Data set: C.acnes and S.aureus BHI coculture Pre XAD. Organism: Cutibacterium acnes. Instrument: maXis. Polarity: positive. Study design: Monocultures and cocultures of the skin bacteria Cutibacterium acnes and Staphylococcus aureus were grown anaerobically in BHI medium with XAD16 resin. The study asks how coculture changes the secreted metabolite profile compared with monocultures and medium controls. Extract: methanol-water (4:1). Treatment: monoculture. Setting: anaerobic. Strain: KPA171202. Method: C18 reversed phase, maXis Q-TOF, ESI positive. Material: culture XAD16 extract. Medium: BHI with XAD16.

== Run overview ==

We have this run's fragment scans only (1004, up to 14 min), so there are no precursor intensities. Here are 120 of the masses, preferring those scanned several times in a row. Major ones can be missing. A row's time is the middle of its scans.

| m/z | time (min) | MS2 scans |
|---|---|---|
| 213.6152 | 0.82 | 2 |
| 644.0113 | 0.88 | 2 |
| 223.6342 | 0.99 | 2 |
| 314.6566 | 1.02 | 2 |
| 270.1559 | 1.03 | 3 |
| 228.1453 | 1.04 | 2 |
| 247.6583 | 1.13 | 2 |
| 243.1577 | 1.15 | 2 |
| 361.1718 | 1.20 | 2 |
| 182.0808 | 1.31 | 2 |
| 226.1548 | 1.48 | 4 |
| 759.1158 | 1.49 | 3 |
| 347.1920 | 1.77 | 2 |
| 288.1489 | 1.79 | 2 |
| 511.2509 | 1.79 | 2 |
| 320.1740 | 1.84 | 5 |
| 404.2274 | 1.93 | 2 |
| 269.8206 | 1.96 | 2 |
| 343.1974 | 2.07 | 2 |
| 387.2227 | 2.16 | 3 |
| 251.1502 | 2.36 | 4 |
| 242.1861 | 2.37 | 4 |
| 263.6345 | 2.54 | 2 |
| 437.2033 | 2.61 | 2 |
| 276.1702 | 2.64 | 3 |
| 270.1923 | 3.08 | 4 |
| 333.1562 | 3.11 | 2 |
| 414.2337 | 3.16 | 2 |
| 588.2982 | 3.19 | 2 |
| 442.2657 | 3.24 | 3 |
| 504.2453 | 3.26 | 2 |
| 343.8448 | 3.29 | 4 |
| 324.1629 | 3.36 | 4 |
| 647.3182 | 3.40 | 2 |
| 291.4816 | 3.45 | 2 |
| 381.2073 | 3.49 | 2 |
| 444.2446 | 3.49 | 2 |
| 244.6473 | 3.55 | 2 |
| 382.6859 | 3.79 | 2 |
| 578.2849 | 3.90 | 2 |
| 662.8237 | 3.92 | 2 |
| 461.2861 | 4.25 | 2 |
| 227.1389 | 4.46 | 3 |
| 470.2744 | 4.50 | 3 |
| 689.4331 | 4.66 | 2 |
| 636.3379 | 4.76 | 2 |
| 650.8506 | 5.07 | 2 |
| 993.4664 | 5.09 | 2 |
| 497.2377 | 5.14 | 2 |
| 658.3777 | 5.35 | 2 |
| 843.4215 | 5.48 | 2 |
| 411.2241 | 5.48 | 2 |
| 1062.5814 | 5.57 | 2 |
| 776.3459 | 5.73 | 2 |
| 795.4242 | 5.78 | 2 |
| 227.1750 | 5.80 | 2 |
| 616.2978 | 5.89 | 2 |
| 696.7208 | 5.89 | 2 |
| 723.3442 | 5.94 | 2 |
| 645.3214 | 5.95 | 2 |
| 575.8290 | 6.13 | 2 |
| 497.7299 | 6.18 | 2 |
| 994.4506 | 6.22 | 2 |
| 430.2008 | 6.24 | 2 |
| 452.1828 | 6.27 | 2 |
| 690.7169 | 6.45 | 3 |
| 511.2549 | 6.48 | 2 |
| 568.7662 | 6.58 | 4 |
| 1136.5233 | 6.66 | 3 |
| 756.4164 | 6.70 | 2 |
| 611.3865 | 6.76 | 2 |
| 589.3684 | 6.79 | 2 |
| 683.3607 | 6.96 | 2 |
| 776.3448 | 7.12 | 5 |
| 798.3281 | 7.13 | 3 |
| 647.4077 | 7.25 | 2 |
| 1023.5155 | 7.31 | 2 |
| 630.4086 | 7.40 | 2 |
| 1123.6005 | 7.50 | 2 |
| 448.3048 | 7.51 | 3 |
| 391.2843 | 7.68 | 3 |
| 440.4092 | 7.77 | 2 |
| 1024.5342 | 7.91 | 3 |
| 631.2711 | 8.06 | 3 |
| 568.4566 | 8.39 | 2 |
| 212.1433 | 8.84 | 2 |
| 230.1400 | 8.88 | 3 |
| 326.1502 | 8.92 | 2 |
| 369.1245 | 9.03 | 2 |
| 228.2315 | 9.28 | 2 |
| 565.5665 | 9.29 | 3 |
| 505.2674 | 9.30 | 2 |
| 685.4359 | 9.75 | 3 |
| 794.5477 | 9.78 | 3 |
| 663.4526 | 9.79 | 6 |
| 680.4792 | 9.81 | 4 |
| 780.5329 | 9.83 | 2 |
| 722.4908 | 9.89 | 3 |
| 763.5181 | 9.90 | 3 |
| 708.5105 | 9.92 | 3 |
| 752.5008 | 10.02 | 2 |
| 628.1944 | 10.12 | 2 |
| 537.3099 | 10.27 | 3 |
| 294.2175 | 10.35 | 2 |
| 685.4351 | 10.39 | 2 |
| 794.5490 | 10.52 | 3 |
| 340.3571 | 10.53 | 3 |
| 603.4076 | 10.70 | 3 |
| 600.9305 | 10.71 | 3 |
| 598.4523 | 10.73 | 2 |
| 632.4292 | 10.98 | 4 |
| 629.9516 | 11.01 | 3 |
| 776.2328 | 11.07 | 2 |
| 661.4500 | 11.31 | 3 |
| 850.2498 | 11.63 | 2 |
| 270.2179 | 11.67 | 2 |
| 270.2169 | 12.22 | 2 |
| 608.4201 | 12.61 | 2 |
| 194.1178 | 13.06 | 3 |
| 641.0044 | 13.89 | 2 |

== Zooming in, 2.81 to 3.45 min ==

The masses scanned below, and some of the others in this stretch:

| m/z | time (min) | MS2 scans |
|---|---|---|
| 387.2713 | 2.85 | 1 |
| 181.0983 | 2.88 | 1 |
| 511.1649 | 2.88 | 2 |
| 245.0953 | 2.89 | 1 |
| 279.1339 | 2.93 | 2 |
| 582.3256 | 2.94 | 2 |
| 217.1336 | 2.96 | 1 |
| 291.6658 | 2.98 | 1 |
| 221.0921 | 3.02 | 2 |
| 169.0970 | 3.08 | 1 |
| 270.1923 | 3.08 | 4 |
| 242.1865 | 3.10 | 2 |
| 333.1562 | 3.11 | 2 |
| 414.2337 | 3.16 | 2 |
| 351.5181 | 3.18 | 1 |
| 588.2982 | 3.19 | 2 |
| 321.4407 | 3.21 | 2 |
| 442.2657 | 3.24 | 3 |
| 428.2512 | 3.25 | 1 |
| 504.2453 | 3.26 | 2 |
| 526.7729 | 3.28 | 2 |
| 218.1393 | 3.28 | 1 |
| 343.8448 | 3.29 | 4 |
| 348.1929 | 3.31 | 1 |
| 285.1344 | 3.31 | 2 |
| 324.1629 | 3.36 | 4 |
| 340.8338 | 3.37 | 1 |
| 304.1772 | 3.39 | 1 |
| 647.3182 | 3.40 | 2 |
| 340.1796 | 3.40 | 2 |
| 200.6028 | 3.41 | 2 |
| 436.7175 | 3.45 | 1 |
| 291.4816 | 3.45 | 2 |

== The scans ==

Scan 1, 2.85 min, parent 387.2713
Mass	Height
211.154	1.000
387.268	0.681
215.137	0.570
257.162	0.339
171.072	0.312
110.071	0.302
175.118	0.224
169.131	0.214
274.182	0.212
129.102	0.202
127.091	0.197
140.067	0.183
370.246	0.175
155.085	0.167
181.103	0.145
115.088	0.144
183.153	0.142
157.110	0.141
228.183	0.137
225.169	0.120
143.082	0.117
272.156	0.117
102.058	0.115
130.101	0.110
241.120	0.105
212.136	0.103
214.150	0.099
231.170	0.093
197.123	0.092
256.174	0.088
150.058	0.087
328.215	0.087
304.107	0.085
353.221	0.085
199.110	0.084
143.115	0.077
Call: Mass differences fit NH3 to 370.246. Low-mass fragments fit 155.085 C12H11+, 129.102 C6H13N2O+, 110.071 C5H8N3+. Ranked ion formulas (unconfirmed): C17H35N6O4+ 0.66. If right, neutral C17H34N6O4, [M+H]+. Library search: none.

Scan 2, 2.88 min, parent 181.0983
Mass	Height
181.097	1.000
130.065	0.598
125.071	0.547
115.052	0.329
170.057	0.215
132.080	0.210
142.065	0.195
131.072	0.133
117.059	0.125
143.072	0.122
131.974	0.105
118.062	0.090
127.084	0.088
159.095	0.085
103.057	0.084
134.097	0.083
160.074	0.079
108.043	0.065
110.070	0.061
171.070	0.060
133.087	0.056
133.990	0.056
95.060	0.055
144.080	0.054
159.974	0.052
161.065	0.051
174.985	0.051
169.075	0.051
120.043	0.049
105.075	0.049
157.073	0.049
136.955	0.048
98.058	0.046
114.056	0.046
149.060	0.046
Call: Low-mass fragments fit 134.097 C9H12N+, 132.080 C9H10N+, 125.071 C6H9N2O+, 114.056 C5H8NO2+, 95.060 C5H7N2+. Formula: undetermined. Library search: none.

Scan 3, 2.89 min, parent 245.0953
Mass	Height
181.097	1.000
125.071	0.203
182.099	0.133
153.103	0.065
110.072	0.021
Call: Tentatively Cyclo(L-Pro-OMet), C[S+]([O-])CCC1NC(=O)C2CCCN2C1=O or a related isomer (C10H16N2O3S, [M+H]+). Confidence 0.63. Likely class: Carboxylic acids and derivatives.

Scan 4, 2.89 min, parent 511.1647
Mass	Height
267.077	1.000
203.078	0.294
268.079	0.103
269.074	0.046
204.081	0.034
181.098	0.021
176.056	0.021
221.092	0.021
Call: Elutes with scan 3, and together they fit one molecule, C10H16N2O3S, as [M+H]+ there and [2M+Na]+ here. That would make the ion C20H32N4NaO6S2+.

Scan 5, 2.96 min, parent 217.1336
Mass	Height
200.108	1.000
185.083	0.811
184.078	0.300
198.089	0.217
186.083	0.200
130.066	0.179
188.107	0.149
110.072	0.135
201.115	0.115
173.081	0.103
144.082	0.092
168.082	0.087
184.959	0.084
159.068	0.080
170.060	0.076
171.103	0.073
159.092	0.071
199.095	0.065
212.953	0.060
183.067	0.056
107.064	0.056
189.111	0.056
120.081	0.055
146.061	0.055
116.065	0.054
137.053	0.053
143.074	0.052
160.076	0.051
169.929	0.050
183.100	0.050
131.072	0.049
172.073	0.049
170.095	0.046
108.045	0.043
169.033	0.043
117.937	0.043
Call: Mass differences fit NH3 to 200.108. C13H17N2O+; most likely C13H16N2O as [M+H]+. No structure assigned.

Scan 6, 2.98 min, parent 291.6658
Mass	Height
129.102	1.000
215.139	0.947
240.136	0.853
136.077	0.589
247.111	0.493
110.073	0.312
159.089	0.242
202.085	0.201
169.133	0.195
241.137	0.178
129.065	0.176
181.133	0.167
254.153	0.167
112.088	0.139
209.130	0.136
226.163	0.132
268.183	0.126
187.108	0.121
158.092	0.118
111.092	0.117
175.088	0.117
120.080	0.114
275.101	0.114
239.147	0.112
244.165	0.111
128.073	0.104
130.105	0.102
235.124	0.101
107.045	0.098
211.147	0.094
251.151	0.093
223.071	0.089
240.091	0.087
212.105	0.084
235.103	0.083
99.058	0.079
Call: Formula: undetermined. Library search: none.

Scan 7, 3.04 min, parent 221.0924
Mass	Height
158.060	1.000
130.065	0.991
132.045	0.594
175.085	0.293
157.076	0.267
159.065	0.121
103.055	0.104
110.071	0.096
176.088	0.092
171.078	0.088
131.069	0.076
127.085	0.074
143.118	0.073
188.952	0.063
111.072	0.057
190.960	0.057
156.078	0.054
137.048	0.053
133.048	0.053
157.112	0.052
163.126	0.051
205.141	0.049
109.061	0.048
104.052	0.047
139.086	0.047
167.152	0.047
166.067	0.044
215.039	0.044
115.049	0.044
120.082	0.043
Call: Mass differences fit CH2O2 + H2O to 157.076. C11H13N2O3+; most likely C11H12N2O3 as [M+H]+. No structure assigned. This scan alone may not settle the call. Confidence 0.90.
Possible structures for C11H12N2O3 [M+H]+ (probability): 0.49 Oxindolylalanine, NC(CC1C(=O)Nc2ccccc21)C(=O)O | 0.03 2-amino-3-(3-hydroxyindol-3-yl)propanoic acid, NC(CC1(O)C=Nc2ccccc21)C(=O)O | 0.48 none of these

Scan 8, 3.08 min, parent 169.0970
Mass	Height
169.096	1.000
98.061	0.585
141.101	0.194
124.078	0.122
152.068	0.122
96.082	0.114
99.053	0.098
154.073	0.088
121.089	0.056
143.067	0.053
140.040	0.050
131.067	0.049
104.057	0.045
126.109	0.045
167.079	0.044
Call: Ion formula C8H13N2O2+; adduct and structure open. This scan alone may not settle the call.

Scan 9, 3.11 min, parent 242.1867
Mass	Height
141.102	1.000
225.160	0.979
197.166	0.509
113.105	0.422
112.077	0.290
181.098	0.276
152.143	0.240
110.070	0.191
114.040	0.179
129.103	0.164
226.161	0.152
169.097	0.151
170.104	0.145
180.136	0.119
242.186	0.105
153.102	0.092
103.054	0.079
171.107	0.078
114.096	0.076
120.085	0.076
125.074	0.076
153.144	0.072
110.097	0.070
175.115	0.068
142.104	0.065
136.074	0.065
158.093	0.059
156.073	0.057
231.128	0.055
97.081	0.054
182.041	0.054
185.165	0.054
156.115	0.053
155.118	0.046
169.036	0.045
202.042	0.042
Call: Mass differences fit NH3 to 225.160, CH3NO to 197.166. Low-mass fragments fit 152.143 C10H18N+, 141.102 C7H13N2O+, 129.103 C6H13N2O+, 110.097 C7H12N+. Formula: undetermined. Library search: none.

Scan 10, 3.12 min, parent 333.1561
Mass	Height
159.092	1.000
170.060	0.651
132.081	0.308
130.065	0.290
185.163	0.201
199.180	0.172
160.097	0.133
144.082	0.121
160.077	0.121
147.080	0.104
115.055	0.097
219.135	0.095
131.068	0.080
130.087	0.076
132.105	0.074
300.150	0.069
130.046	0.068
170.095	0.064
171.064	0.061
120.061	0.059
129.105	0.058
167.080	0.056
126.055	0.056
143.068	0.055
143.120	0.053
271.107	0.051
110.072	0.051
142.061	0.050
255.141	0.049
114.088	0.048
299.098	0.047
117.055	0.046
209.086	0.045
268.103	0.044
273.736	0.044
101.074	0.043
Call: C16H21N4O4+; most likely C16H20N4O4 as [M+H]+. No structure assigned. Confidence 0.88.
Possible structures for C16H20N4O4 [M+H]+ (probability): 0.53 tryptophylglutamine, NC(=O)CCC(NC(=O)C(N)Cc1c[nH]c2ccccc12)C(=O)O | 0.47 none of these

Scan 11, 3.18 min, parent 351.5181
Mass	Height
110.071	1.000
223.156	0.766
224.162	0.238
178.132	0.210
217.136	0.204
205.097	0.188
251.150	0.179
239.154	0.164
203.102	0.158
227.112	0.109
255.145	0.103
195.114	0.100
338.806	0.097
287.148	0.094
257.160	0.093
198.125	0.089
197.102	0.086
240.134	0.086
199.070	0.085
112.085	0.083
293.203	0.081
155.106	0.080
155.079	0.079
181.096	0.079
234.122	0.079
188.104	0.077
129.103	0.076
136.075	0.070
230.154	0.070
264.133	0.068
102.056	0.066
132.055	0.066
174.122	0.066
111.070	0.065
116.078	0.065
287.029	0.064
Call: Low-mass fragments fit 132.055 C7H6N3+, 129.103 C6H13N2O+, 102.056 C4H8NO2+. Formula: undetermined. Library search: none.

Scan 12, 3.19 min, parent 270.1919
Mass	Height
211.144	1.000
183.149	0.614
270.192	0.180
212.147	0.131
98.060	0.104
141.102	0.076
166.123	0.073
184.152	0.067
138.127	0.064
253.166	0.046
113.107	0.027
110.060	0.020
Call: Tentatively cyclo(L-Leu-Arg), CC(C)CC1NC(=O)C(CCCNC(=N)N)NC1=O or a related isomer (C12H23N5O2, [M+H]+). Confidence 0.51. Likely class: Carboxylic acids and derivatives.
Possible structures for C12H23N5O2 [M+H]+ (probability): 0.36 cyclo(L-Leu-Arg), CC(C)CC1NC(=O)C(CCCNC(=N)N)NC1=O | 0.08 CCC(C)C1NC(=O)C(CCCNC(=N)N)NC1=O (in silico) | 0.56 none of these

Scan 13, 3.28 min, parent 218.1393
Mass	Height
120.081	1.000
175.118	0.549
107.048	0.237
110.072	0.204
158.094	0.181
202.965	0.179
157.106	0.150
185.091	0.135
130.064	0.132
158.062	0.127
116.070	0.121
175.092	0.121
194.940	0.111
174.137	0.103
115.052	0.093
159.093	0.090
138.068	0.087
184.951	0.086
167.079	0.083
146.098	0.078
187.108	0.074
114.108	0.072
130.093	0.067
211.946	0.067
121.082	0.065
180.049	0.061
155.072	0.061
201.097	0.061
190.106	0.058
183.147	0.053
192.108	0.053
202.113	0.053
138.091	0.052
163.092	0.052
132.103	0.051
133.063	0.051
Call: Low-mass fragments fit 116.070 C5H10NO2+. Formula: undetermined. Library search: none.

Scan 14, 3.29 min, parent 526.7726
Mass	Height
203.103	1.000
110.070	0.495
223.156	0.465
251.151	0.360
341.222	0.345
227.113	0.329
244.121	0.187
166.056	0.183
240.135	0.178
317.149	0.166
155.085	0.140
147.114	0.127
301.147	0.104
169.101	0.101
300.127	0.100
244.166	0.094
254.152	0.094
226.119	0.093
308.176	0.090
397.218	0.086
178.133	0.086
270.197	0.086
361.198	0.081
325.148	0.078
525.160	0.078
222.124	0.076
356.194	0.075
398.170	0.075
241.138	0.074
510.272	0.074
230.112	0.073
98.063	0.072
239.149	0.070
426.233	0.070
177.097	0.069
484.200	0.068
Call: Low-mass fragments fit 169.101 C13H13+, 155.085 C12H11+. Formula: undetermined. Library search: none.

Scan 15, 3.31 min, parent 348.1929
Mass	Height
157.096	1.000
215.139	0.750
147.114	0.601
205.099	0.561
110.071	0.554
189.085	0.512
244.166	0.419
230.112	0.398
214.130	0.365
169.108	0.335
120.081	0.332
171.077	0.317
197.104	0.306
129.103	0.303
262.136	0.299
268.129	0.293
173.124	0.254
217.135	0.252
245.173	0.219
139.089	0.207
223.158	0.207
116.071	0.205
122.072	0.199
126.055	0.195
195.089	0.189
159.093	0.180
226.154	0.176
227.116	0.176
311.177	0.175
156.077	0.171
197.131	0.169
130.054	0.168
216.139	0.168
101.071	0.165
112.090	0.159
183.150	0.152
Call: Low-mass fragments fit 171.077 C7H11N2O3+, 126.055 C6H8NO2+, 120.081 C8H10N+, 116.071 C5H10NO2+, 101.071 C4H9N2O+. Formula: undetermined. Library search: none.

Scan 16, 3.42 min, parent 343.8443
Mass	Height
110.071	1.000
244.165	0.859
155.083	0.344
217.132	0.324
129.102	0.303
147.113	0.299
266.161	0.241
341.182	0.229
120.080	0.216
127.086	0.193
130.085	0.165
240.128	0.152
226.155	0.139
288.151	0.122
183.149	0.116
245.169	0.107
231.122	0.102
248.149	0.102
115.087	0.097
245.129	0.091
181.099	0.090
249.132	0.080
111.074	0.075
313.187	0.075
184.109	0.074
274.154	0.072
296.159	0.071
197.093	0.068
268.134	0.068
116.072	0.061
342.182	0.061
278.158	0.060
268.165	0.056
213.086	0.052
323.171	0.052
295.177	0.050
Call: Low-mass fragments fit 120.080 C8H10N+, 115.087 C5H11N2O+, 110.071 C5H8N3+. Formula: undetermined. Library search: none.

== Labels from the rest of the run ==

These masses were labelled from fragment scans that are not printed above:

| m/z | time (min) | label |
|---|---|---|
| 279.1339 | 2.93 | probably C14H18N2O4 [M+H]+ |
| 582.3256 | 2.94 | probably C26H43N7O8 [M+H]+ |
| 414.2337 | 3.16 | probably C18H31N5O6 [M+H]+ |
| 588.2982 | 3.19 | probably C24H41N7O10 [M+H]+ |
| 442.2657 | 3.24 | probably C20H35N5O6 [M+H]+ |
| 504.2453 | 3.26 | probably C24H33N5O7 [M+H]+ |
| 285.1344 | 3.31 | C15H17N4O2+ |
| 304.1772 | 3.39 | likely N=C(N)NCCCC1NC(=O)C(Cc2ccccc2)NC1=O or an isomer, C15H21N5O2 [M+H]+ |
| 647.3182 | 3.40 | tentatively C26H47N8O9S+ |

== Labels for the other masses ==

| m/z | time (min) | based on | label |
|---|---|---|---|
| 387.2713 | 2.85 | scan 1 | unknown |
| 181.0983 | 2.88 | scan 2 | unknown |
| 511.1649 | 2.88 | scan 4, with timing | probably [2M+Na]+ of the molecule that gives 245.0953 (tentatively Cyclo(L-Pro-OMet) or an isomer) |
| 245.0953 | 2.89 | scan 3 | tentatively Cyclo(L-Pro-OMet) or an isomer, C10H16N2O3S [M+H]+ |
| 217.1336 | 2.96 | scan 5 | probably C13H16N2O [M+H]+ |
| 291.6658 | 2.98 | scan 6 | unknown |
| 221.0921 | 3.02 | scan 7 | probably C11H12N2O3 [M+H]+ |
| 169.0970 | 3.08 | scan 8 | probably C8H13N2O2+ |
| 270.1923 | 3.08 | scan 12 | tentatively cyclo(L-Leu-Arg) or an isomer, C12H23N5O2 [M+H]+ |
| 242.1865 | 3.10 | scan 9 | unknown |
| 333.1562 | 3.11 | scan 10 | probably C16H20N4O4 [M+H]+ |
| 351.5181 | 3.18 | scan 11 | unknown |
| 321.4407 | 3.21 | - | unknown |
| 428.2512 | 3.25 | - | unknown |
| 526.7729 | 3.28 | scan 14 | unknown |
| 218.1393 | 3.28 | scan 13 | unknown |
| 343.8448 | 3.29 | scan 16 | unknown |
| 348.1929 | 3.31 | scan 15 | unknown |
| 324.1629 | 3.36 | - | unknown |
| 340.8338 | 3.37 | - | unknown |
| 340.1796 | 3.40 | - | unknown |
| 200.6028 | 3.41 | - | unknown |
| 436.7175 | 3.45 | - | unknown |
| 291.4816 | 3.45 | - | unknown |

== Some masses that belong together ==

- At 2.89 min, 2 masses probably come from one molecule, tentatively Cyclo(L-Pro-OMet) or an isomer (C10H16N2O3S): 245.0953 [M+H]+ and 511.1649 [2M+Na]+.